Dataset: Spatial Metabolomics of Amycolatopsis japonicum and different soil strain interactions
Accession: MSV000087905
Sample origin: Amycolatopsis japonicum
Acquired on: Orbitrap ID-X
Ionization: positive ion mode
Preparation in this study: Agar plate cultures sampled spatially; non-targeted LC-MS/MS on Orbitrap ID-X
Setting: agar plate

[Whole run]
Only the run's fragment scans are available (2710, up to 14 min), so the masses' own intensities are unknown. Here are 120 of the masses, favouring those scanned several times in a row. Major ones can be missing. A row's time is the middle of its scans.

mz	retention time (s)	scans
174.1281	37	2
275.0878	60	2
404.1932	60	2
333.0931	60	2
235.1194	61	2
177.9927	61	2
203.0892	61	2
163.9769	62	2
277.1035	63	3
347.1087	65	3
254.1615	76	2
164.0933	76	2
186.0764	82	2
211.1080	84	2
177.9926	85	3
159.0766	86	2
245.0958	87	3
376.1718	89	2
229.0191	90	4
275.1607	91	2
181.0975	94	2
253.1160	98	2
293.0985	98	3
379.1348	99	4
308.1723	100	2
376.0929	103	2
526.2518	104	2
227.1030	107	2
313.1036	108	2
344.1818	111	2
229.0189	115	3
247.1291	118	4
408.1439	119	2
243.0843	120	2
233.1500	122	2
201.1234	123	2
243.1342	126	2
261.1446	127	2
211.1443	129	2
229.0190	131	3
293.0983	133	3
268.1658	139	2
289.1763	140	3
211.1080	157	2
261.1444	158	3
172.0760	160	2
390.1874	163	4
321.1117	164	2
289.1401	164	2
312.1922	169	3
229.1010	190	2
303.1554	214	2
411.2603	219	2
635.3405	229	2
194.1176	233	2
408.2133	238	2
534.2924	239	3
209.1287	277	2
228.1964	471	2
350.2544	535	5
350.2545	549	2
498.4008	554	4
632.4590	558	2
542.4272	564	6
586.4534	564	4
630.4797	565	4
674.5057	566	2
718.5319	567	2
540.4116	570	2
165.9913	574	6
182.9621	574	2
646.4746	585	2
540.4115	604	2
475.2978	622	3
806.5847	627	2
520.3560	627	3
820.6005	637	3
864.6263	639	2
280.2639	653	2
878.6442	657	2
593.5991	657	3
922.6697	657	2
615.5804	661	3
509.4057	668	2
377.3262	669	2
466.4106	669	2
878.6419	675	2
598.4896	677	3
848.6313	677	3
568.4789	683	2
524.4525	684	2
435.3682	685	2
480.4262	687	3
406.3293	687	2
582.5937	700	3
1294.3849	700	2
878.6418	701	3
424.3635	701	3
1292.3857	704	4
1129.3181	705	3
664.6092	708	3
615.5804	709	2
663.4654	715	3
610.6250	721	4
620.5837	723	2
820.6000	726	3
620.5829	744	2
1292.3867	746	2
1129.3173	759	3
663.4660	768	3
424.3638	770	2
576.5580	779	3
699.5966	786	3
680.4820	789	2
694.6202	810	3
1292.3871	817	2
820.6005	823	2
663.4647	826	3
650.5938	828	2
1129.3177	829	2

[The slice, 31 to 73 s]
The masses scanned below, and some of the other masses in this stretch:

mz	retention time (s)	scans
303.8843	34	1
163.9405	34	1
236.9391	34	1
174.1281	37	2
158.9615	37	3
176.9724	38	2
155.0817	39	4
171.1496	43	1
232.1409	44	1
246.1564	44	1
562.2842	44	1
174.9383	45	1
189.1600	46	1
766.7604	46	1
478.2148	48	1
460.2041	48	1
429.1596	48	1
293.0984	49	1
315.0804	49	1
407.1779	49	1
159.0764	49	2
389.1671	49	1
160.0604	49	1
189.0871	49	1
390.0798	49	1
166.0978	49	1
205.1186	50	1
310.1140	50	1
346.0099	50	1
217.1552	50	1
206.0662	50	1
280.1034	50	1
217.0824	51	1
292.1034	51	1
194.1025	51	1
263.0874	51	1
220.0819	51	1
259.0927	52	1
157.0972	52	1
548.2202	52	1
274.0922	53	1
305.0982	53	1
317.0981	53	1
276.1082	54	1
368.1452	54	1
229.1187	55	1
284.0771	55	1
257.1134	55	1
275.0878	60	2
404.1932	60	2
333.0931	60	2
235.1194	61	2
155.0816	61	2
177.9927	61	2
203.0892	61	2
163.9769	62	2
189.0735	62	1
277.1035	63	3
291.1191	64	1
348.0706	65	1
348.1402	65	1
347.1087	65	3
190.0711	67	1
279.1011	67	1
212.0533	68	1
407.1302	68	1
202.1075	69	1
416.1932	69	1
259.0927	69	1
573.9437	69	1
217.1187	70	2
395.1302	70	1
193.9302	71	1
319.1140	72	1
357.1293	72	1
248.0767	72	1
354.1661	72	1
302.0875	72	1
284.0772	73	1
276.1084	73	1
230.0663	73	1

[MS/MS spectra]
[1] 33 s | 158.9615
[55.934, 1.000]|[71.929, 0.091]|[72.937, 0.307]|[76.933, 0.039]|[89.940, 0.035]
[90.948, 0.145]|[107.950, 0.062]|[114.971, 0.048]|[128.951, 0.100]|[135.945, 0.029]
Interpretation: Reads as salt cluster ion.

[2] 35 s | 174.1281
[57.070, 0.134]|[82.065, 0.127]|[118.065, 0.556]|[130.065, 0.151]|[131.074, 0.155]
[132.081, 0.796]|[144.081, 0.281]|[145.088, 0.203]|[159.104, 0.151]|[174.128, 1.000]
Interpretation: Ion C12H16N+, likely [M+H]+ of C12H15N; structure open.
Ranked candidates for C12H15N [M+H]+: 2,2,4-Trimethyl-1,2-dihydroquinoline, CC1=CC(C)(C)Nc2ccccc21 (0.44); 2,2,3-trimethyl-1H-quinoline, CC1=Cc2ccccc2NC1(C)C (0.06); other (0.50)
Peak formulas, by exact mass: m/z 174.128 C12H16N+ precursor; m/z 159.104 C11H13N+•; m/z 145.088 C10H11N+•; m/z 144.081 C10H10N+ (C2H6 lost); m/z 132.081 C9H10N+ (C3H6 lost); m/z 130.065 C9H8N+ (C3H8 lost); m/z 118.065 C8H8N+ (C4H8 lost); m/z 82.065 C5H8N+ (C7H8 lost); m/z 57.070 C4H9+

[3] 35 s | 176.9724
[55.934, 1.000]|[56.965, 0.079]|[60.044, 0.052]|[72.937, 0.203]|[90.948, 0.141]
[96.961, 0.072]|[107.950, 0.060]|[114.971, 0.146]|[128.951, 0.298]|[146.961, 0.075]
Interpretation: Reads as inorganic or metal-containing ion.

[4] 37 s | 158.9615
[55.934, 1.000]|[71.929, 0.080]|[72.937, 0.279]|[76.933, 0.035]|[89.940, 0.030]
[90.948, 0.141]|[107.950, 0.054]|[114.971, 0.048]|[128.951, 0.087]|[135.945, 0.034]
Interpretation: Reads as salt cluster ion.

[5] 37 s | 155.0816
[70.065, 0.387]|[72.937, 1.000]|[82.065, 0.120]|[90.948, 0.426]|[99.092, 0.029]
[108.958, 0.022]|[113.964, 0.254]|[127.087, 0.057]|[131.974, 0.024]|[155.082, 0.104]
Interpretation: Ion formula probably C7H11N2O2+. Much of the strong signal is not assigned to this ion.

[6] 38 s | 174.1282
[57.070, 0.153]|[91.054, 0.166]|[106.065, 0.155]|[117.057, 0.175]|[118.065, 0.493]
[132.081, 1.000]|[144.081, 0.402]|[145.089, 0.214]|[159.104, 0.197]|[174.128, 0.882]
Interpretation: Level 3: C12H15N | [M+H]+ | 2,2,4-Trimethyl-1,2-dihydroquinoline or isomer | C1=C(C)c2ccccc2NC1(C)C. Class: Quinolines and derivatives.
Peak formulas, by exact mass: m/z 174.128 C12H16N+ precursor; m/z 159.104 C11H13N+•; m/z 145.089 C10H11N+•; m/z 144.081 C10H10N+ (C2H6 lost); m/z 132.081 C9H10N+ (C3H6 lost); m/z 118.065 C8H8N+ (C4H8 lost); m/z 117.057 C8H7N+•; m/z 106.065 C7H8N+ (C5H8 lost); m/z 91.054 C7H7+ (C5H9N lost); m/z 57.070 C4H9+

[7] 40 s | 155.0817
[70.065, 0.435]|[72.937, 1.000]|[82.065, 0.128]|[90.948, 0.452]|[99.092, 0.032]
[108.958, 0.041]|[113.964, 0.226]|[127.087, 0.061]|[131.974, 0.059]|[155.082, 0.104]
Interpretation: Ion formula probably C7H11N2O2+. Much of the strong signal is not assigned to this ion.

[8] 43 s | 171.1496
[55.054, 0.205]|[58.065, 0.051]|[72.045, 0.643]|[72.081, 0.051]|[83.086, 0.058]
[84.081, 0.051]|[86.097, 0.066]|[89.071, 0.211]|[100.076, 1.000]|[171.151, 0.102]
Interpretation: Ion C9H19N2O+, likely [M+H]+ of C9H18N2O; structure open.
Peak formulas, by exact mass: m/z 171.151 C9H19N2O+ precursor; m/z 100.076 C5H10NO+ (C4H9N lost); m/z 89.071 C3H9N2O+ (C6H10 lost); m/z 86.097 C5H12N+ (C4H7NO lost); m/z 84.081 C5H10N+ (C4H9NO lost); m/z 83.086 C6H11+ (C3H8N2O lost); m/z 72.081 C4H10N+ (C5H9NO lost); m/z 72.045 C3H6NO+ (C6H13N lost); m/z 58.065 C3H8N+; m/z 55.054 C4H7+

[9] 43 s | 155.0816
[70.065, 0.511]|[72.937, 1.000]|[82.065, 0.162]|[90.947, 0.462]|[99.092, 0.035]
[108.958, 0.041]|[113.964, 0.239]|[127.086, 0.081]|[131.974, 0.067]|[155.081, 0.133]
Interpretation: Ion formula probably C7H11N2O2+. Much of the strong signal is not assigned to this ion.

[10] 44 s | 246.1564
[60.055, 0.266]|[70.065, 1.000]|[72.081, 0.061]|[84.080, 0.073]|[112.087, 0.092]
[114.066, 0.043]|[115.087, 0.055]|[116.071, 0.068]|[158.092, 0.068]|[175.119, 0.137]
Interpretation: Ion C9H20N5O3+, likely [M+H]+ of C9H19N5O3; structure open. Class: Carboxylic acids and derivatives.
Ranked candidates for C9H19N5O3 [M+H]+: Arginylalanine, CC(NC(=O)C(N)CCCNC(=N)N)C(=O)O (0.42); alanylarginine, CC(N)C(=O)NC(CCCN=C(N)N)C(=O)O (0.05); other (0.53)
Peak formulas, by exact mass: m/z 175.119 C6H15N4O2+ (C3H5NO lost); m/z 158.092 C6H12N3O2+ (C3H8N2O lost); m/z 116.071 C5H10NO2+; m/z 115.087 C5H11N2O+; m/z 114.066 C4H8N3O+; m/z 112.087 C5H10N3+; m/z 84.080 C5H10N+; m/z 72.081 C4H10N+; m/z 70.065 C4H8N+

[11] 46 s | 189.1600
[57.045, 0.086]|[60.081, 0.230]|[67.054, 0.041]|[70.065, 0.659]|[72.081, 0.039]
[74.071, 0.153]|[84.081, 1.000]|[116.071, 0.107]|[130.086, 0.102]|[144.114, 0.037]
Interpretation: Composition C9H21N2O2+; not identified further. Another ion of the same compound would help confirm this.
Peak formulas, by exact mass: m/z 130.086 C6H12NO2+ (C3H9N lost); m/z 116.071 C5H10NO2+ (C4H11N lost); m/z 84.081 C5H10N+; m/z 70.065 C4H8N+; m/z 67.054 C5H7+; m/z 60.081 C3H10N+; m/z 57.045 C2H5N2+

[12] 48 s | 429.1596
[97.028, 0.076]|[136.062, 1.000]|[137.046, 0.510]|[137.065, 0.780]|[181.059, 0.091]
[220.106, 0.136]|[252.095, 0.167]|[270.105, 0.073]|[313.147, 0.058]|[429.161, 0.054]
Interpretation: Composition C15H26N4NaO9+; not identified further. Another ion of the same compound would help confirm this.

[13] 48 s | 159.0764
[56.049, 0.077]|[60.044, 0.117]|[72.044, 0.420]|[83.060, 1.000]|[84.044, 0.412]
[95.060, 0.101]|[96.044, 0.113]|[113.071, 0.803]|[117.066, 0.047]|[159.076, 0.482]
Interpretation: [M+H]+, C6H10N2O3, N1=C(C)NCC(O)C1C(=O)O, 5-hydroxyectoine [level 2]. (Carboxylic acids and derivatives).
Peak formulas, by exact mass: m/z 159.076 C6H11N2O3+ precursor; m/z 117.066 C4H9N2O2+ (C2H2O lost); m/z 113.071 C5H9N2O+ (CH2O2 lost); m/z 96.044 C5H6NO+ (CH5NO2 lost); m/z 95.060 C5H7N2+ (CH2O2 + H2O lost); m/z 84.044 C4H6NO+ (C2H5NO2 lost); m/z 83.060 C4H7N2+ (C2H4O3 lost); m/z 72.044 C3H6NO+ (C3H5NO2 lost); m/z 60.044 C2H6NO+ (C4H5NO2 lost); m/z 56.049 C3H6N+

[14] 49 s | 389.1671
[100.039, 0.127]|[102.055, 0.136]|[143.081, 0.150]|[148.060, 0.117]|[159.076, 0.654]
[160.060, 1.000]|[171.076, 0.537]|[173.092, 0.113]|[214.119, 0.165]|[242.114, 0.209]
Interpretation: Composition C15H25N4O8+; not identified further. Another ion of the same compound would help confirm this.
Peak formulas, by exact mass: m/z 242.114 C10H16N3O4+; m/z 214.119 C9H16N3O3+; m/z 173.092 C7H13N2O3+; m/z 171.076 C7H11N2O3+; m/z 160.060 C6H10NO4+; m/z 159.076 C6H11N2O3+; m/z 148.060 C5H10NO4+; m/z 143.081 C6H11N2O2+; m/z 102.055 C4H8NO2+; m/z 100.039 C4H6NO2+

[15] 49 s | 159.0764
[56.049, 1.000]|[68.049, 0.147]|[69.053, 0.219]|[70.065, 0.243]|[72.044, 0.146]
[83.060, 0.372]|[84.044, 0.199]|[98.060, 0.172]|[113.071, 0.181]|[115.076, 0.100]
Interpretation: Composition C6H11N2O3+; not identified further. May be an in-source fragment.
Peak formulas, by exact mass: m/z 113.071 C5H9N2O+ (CH2O2 lost); m/z 98.060 C5H8NO+ (CH3NO2 lost); m/z 84.044 C4H6NO+ (C2H5NO2 lost); m/z 83.060 C4H7N2+ (C2H4O3 lost); m/z 72.044 C3H6NO+ (C3H5NO2 lost); m/z 70.065 C4H8N+ (C2H3NO3 lost); m/z 68.049 C4H6N+ (C2H5NO3 lost); m/z 56.049 C3H6N+

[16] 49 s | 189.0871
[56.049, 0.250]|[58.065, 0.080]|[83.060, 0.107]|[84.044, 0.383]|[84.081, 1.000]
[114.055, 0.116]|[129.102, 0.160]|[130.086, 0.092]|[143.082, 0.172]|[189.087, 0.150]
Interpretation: Composition C7H13N2O4+; not identified further. Class: Carboxylic acids and derivatives.
Peak formulas, by exact mass: m/z 189.087 C7H13N2O4+ precursor; m/z 143.082 C6H11N2O2+ (CH2O2 lost); m/z 130.086 C6H12NO2+ (CHNO2 lost); m/z 114.055 C5H8NO2+ (C2H5NO2 lost); m/z 84.081 C5H10N+; m/z 84.044 C4H6NO+; m/z 83.060 C4H7N2+; m/z 58.065 C3H8N+; m/z 56.049 C3H6N+

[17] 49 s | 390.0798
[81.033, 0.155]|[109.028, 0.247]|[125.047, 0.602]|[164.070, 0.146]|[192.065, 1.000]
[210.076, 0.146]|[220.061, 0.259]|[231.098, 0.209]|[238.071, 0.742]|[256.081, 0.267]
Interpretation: Ion C11H21NO12P+, likely [M+H]+ of C11H20NO12P; structure open.
Ranked candidates for C11H20NO12P [M+H]+: O=C(O)CCC(NCC(=O)C(O)C(O)C(O)COP(=O)(O)O)C(=O)O (in silico) (0.12); other (0.88)
Peak formulas, by exact mass: m/z 210.076 C10H12NO4+; m/z 192.065 C10H10NO3+; m/z 164.070 C9H10NO2+; m/z 125.047 C6H7NO2+•; m/z 109.028 C6H5O2+; m/z 81.033 C5H5O+

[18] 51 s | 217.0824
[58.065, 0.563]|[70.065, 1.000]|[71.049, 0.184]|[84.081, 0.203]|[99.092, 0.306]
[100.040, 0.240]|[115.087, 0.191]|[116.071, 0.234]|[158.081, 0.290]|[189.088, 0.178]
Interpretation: Ion formula probably C8H13N2O5+.
Peak formulas, by exact mass: m/z 189.088 C7H13N2O4+ (CO lost); m/z 158.081 C7H12NO3+ (CHNO2 lost); m/z 116.071 C5H10NO2+; m/z 115.087 C5H11N2O+; m/z 100.040 C4H6NO2+; m/z 99.092 C5H11N2+; m/z 84.081 C5H10N+; m/z 71.049 C4H7O+; m/z 70.065 C4H8N+; m/z 58.065 C3H8N+

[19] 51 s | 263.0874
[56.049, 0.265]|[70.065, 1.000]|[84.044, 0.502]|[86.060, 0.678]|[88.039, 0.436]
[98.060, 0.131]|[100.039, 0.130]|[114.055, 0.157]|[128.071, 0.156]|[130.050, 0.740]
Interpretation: Ion C9H15N2O7+, likely [M+H]+ of C9H14N2O7; structure open. Class: Carboxylic acids and derivatives.
Peak formulas, by exact mass: m/z 130.050 C5H8NO3+; m/z 128.071 C6H10NO2+; m/z 114.055 C5H8NO2+; m/z 100.039 C4H6NO2+; m/z 98.060 C5H8NO+; m/z 88.039 C3H6NO2+; m/z 86.060 C4H8NO+; m/z 84.044 C4H6NO+; m/z 70.065 C4H8N+; m/z 56.049 C3H6N+

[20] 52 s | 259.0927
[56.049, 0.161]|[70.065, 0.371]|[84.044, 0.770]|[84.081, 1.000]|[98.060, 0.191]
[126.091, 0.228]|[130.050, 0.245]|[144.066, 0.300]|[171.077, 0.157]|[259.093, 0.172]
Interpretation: Composition C10H15N2O6+; not identified further. Class: Carboxylic acids and derivatives.
Peak formulas, by exact mass: m/z 259.093 C10H15N2O6+ precursor; m/z 171.077 C7H11N2O3+ (C3H4O3 lost); m/z 144.066 C6H10NO3+; m/z 130.050 C5H8NO3+; m/z 126.091 C7H12NO+; m/z 98.060 C5H8NO+; m/z 84.081 C5H10N+; m/z 84.044 C4H6NO+; m/z 70.065 C4H8N+; m/z 56.049 C3H6N+

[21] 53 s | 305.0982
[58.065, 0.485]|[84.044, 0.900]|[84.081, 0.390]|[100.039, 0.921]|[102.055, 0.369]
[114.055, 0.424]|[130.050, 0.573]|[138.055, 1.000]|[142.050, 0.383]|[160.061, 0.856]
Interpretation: Ion C11H17N2O8+, likely [M+H]+ of C11H16N2O8; structure open.
Peak formulas, by exact mass: m/z 160.061 C6H10NO4+; m/z 142.050 C6H8NO3+; m/z 138.055 C7H8NO2+; m/z 130.050 C5H8NO3+; m/z 114.055 C5H8NO2+; m/z 102.055 C4H8NO2+; m/z 100.039 C4H6NO2+; m/z 84.081 C5H10N+; m/z 84.044 C4H6NO+; m/z 58.065 C3H8N+

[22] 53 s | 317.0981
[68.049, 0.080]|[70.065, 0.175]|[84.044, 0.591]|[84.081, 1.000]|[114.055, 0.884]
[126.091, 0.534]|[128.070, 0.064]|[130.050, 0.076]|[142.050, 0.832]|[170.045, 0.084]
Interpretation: Ion C12H17N2O8+, likely [M+H]+ of C12H16N2O8; structure open. Class: Carboxylic acids and derivatives.
Ranked candidates for C12H16N2O8 [M+H]+: O=C(O)CCC(NC(=O)CN1C(=O)CCC1C(=O)O)C(=O)O (in silico) (0.16); O=C(O)CCC(NC(=O)C1CCC(=O)N1CC(=O)O)C(=O)O (in silico) (0.04); other (0.80)
Peak formulas, by exact mass: m/z 170.045 C7H8NO4+; m/z 142.050 C6H8NO3+; m/z 130.050 C5H8NO3+; m/z 128.070 C6H10NO2+; m/z 126.091 C7H12NO+; m/z 114.055 C5H8NO2+; m/z 84.081 C5H10N+; m/z 84.044 C4H6NO+; m/z 70.065 C4H8N+; m/z 68.049 C4H6N+

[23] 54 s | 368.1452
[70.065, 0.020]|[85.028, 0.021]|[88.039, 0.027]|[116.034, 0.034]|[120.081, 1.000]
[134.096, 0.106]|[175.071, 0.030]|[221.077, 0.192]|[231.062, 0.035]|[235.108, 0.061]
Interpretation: Ion C16H22N3O7+, likely [M+H]+ of C16H21N3O7; structure open. Class: Carboxylic acids and derivatives.
Ranked candidates for C16H21N3O7 [M+H]+: Phe-Ser-Asp, NC(Cc1ccccc1)C(=O)NC(CO)C(=O)NC(CC(=O)O)C(=O)O (0.06); NC(Cc1ccccc1)C(=O)NC(CNC(CC(=O)O)C(=O)O)C(=O)O (in silico) (0.05); other (0.89)
Peak formulas, by exact mass: m/z 235.108 C12H15N2O3+; m/z 221.077 C7H13N2O6+; m/z 134.096 C9H12N+; m/z 120.081 C8H10N+

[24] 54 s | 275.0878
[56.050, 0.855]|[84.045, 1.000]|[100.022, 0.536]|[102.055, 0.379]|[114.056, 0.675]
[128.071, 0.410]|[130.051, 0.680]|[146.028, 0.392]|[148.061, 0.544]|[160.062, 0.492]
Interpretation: Ion C10H15N2O7+, likely [M+H]+ of C10H14N2O7; structure open. Class: Carboxylic acids and derivatives.
Peak formulas, by exact mass: m/z 130.051 C5H8NO3+; m/z 128.071 C6H10NO2+; m/z 114.056 C5H8NO2+; m/z 102.055 C4H8NO2+; m/z 84.045 C4H6NO+; m/z 56.050 C3H6N+

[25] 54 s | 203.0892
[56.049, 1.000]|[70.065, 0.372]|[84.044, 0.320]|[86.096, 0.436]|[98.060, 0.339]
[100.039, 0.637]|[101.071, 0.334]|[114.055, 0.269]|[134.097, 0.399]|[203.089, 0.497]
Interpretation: Fragments with one fitting formula: 101.071 C4H9N2O+, 98.060 C5H8NO+, 84.044 C4H6NO+, 70.065 C4H8N+, 56.049 C3H6N+. Possible markers: 84.044 (glutamate or glutamine fragment), 70.065 (proline immonium). No formula scored well. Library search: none.

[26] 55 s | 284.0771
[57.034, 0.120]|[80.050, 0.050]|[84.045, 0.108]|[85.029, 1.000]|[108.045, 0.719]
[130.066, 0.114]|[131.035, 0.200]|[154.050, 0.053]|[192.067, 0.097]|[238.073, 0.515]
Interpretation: Composition C12H14NO7+; not identified further.
Peak formulas, by exact mass: m/z 154.050 C7H8NO3+; m/z 131.035 C5H7O4+; m/z 130.066 C9H8N+; m/z 108.045 C6H6NO+; m/z 85.029 C4H5O2+; m/z 84.045 C4H6NO+; m/z 80.050 C5H6N+; m/z 57.034 C3H5O+

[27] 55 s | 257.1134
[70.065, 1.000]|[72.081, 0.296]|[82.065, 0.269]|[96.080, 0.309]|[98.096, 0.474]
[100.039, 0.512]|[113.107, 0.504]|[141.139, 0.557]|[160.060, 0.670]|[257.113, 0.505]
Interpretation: Ion C11H17N2O5+, likely [M+H]+ of C11H16N2O5; structure open.
Peak formulas, by exact mass: m/z 257.113 C11H17N2O5+ precursor; m/z 160.060 C6H10NO4+ (C5H7NO lost); m/z 141.139 C8H17N2+; m/z 113.107 C6H13N2+; m/z 100.039 C4H6NO2+; m/z 98.096 C6H12N+; m/z 96.080 C6H10N+; m/z 82.065 C5H8N+; m/z 72.081 C4H10N+; m/z 70.065 C4H8N+

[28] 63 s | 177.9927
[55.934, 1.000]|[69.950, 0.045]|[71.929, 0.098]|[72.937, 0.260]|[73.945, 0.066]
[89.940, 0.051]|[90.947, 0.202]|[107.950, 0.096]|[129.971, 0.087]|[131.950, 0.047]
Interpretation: Reads as inorganic or metal-containing ion.

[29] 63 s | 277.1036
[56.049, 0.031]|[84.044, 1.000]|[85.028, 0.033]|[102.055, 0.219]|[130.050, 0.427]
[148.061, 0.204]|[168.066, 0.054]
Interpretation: C10H16N2O7, seen as [M+H]+. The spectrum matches .gamma.-Glutamyl-L-glutamic Acid, NC(CCC(=O)NC(CCC(=O)O)C(=O)O)C(=O)O (MSI level 2). Belongs to Organic acids and derivatives > Carboxylic acids and derivatives.
Peak formulas, by exact mass: m/z 168.066 C8H10NO3+; m/z 148.061 C5H10NO4+ (piece *NC(CCC(=O)O)C(=O)O); m/z 130.050 C5H8NO3+ (piece *C(=O)CCC(N)C(=O)O); m/z 102.055 C4H8NO2+ (piece *CCC(N)C(=O)O); m/z 85.028 C4H5O2+; m/z 84.044 C4H6NO+; m/z 56.049 C3H6N+

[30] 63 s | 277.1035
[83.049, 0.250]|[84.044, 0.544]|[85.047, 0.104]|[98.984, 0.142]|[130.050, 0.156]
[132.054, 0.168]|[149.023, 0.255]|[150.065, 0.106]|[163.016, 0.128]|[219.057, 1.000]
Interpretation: Composition C10H17N2O7+; not identified further. This scan alone may not settle the call.

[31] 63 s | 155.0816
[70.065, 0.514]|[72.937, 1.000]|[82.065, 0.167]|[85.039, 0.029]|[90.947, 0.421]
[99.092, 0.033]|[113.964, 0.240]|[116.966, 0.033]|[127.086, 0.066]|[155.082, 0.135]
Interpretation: Ion formula probably C7H11N2O2+. Much of the strong signal is not assigned to this ion.

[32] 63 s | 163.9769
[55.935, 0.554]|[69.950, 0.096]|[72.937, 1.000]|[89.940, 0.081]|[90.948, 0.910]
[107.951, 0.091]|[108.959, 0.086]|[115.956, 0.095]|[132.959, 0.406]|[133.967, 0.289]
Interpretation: Reads as inorganic or metal-containing ion.

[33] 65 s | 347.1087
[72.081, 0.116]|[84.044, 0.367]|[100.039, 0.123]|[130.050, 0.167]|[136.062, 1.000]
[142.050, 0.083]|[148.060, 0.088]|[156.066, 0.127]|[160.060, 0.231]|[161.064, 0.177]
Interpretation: Ion formula probably C13H19N2O9+. Another ion of the same compound would help confirm this.

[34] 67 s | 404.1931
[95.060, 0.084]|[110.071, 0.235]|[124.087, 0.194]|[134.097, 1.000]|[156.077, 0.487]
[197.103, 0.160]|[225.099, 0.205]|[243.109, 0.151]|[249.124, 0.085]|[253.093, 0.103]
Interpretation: [M+H]+ of C19H25N5O5; a weak lead is CNC(Cc1ccccc1)C(=O)NC(CNC(Cc1c[nH]cn1)C(=O)O)C(=O)O or something close to it. Class: Carboxylic acids and derivatives.
Peak formulas, by exact mass: m/z 253.093 C10H13N4O4+; m/z 249.124 C13H17N2O3+; m/z 243.109 C9H15N4O4+; m/z 225.099 C9H13N4O3+; m/z 197.103 C8H13N4O2+; m/z 156.077 C6H10N3O2+; m/z 134.097 C9H12N+; m/z 124.087 C6H10N3+; m/z 110.071 C5H8N3+; m/z 95.060 C5H7N2+

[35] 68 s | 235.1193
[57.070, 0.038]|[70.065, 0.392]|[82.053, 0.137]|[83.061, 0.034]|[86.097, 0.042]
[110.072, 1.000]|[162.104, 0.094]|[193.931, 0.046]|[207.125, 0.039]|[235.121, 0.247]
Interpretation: Neutral formula C11H14N4O2 ([M+H]+); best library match Cyclo(his-pro), SMILES O=C1NC(Cc2cnc[nH]2)C(=O)N2CCCC12. Compound class: Carboxylic acids and derivatives.
Peak formulas, by exact mass: m/z 235.121 C11H15N4O2+ precursor; m/z 110.072 C5H8N3+; m/z 83.061 C4H7N2+; m/z 70.065 C4H8N+

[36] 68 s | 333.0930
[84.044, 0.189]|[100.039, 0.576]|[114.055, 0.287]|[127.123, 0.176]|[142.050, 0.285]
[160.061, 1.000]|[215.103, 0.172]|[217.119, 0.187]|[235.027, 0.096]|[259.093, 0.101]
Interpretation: Ion C12H17N2O9+, likely [M+H]+ of C12H16N2O9; structure open.
Ranked candidates for C12H16N2O9 [M+H]+: O=C(O)CC(C(=O)O)N1CCN(C(CC(=O)O)C(=O)O)C(=O)C1 (in silico) (0.20); other (0.80)
Peak formulas, by exact mass: m/z 259.093 C10H15N2O6+ (C2H2O3 lost); m/z 217.119 C9H17N2O4+; m/z 215.103 C9H15N2O4+; m/z 160.061 C6H10NO4+; m/z 142.050 C6H8NO3+; m/z 114.055 C5H8NO2+; m/z 100.039 C4H6NO2+; m/z 84.044 C4H6NO+

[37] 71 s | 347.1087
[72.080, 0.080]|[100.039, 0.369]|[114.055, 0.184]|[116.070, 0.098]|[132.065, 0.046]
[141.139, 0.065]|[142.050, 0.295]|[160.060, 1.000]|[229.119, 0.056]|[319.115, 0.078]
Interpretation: Ion formula probably C13H19N2O9+.
Peak formulas, by exact mass: m/z 229.119 C10H17N2O4+; m/z 160.060 C6H10NO4+; m/z 142.050 C6H8NO3+; m/z 132.065 C5H10NO3+; m/z 116.070 C5H10NO2+; m/z 114.055 C5H8NO2+; m/z 100.039 C4H6NO2+; m/z 72.080 C4H10N+

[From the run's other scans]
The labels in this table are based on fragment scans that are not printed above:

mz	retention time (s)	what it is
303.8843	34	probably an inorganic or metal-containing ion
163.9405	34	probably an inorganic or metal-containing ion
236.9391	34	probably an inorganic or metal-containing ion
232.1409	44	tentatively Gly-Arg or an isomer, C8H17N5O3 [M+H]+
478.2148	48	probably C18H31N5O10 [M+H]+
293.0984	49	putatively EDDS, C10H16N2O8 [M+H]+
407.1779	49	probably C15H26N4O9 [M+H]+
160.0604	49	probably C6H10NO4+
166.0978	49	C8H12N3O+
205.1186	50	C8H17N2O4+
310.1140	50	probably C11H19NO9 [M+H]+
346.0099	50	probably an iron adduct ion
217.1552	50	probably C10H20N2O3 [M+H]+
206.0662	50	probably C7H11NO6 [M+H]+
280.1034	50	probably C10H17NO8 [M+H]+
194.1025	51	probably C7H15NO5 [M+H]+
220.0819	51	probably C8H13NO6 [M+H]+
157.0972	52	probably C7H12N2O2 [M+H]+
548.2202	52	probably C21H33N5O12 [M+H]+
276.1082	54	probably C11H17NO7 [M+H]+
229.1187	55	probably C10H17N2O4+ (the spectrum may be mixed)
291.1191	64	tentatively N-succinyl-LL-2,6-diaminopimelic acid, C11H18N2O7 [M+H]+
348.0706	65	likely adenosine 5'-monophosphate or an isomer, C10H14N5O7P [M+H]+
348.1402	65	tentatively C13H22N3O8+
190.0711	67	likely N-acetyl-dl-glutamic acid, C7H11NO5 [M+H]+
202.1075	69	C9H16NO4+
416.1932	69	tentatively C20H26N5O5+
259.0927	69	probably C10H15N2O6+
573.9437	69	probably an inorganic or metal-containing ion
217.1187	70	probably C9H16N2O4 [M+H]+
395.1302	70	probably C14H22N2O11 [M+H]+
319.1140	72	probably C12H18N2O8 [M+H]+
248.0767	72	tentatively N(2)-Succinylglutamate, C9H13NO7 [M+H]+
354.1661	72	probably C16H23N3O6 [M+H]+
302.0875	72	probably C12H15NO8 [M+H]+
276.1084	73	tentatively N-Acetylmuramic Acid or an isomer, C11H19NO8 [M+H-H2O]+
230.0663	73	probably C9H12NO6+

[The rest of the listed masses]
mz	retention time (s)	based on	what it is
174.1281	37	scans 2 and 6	tentatively 2,2,4-Trimethyl-1,2-dihydroquinoline or an isomer, C12H15N [M+H]+, usually a lab contaminant
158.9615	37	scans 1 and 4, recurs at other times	probably a salt cluster ion (perhaps background, or a peak's tail)
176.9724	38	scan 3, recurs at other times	probably an inorganic or metal-containing ion (perhaps background, or a peak's tail)
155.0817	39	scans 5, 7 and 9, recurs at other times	tentatively C7H11N2O2+ (the spectrum may be mixed) (perhaps background, or a peak's tail)
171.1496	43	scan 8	probably C9H18N2O [M+H]+
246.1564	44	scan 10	probably C9H19N5O3 [M+H]+
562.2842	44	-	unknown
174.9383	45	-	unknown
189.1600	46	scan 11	probably C9H21N2O2+
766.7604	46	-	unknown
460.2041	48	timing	probably [M+H-H2O]+ of the molecule that gives 478.2148 (C18H31N5O10)
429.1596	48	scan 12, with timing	probably [M+Na]+ of the molecule that gives 407.1779 (C15H26N4O9)
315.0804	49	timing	probably [M+Na]+ of the molecule that gives 293.0984 (putatively EDDS)
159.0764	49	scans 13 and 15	putatively 5-hydroxyectoine, C6H10N2O3 [M+H]+
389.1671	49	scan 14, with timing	probably [M+H-H2O]+ of the molecule that gives 407.1779 (C15H26N4O9)
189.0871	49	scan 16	C7H13N2O4+
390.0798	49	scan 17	probably C11H20NO12P [M+H]+
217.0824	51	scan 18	tentatively C8H13N2O5+
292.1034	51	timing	probably [M+H-H2O]+ of the molecule that gives 310.1140 (C11H19NO9)
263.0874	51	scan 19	probably C9H14N2O7 [M+H]+
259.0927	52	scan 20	C10H15N2O6+
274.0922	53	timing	probably [M+H-2H2O]+ of the molecule that gives 310.1140 (C11H19NO9)
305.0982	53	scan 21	probably C11H16N2O8 [M+H]+
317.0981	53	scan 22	probably C12H16N2O8 [M+H]+
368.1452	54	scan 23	probably C16H21N3O7 [M+H]+
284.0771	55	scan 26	C12H14NO7+
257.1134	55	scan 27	probably C11H16N2O5 [M+H]+
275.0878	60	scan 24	probably C10H14N2O7 [M+H]+
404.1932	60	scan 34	tentatively CNC(Cc1ccccc1)C(=O)NC(CNC(Cc1c[nH]cn1)C(=O)O)C(=O)O or an isomer, C19H25N5O5 [M+H]+
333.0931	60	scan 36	probably C12H16N2O9 [M+H]+
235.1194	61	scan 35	putatively Cyclo(his-pro), C11H14N4O2 [M+H]+
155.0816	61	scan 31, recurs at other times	tentatively C7H11N2O2+ (the spectrum may be mixed) (perhaps background, or a peak's tail)
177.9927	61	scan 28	probably an inorganic or metal-containing ion
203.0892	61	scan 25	unknown
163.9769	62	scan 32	probably an inorganic or metal-containing ion
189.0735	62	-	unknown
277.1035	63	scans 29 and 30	putatively .gamma.-Glutamyl-L-glutamic Acid, C10H16N2O7 [M+H]+
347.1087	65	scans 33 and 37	tentatively C13H19N2O9+
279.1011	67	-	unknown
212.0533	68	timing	probably [M+Na]+ of the molecule that gives 190.0711 (likely N-acetyl-dl-glutamic acid)
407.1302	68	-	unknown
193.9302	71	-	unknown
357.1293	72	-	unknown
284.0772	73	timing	probably [M+H-H2O]+ of the molecule that gives 302.0875 (C12H15NO8)

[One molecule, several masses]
- At 48 s, 2 masses probably come from one molecule, C18H31N5O10: 478.2148 [M+H]+ and 460.2041 [M+H-H2O]+.
- At 49 s, 2 masses probably come from one molecule, putatively EDDS (C10H16N2O8): 293.0984 [M+H]+ and 315.0804 [M+Na]+.
- At 49 s, 3 masses probably come from one molecule, C15H26N4O9: 407.1779 [M+H]+, 429.1596 [M+Na]+ and 389.1671 [M+H-H2O]+.
- At 50 s, 3 masses probably come from one molecule, C11H19NO9: 310.1140 [M+H]+, 292.1034 [M+H-H2O]+ and 274.0922 [M+H-2H2O]+.
- At 67 s, 2 masses probably come from one molecule, likely N-acetyl-dl-glutamic acid (C7H11NO5): 190.0711 [M+H]+ and 212.0533 [M+Na]+.
- At 72 s, 2 masses probably come from one molecule, C12H15NO8: 302.0875 [M+H]+ and 284.0772 [M+H-H2O]+.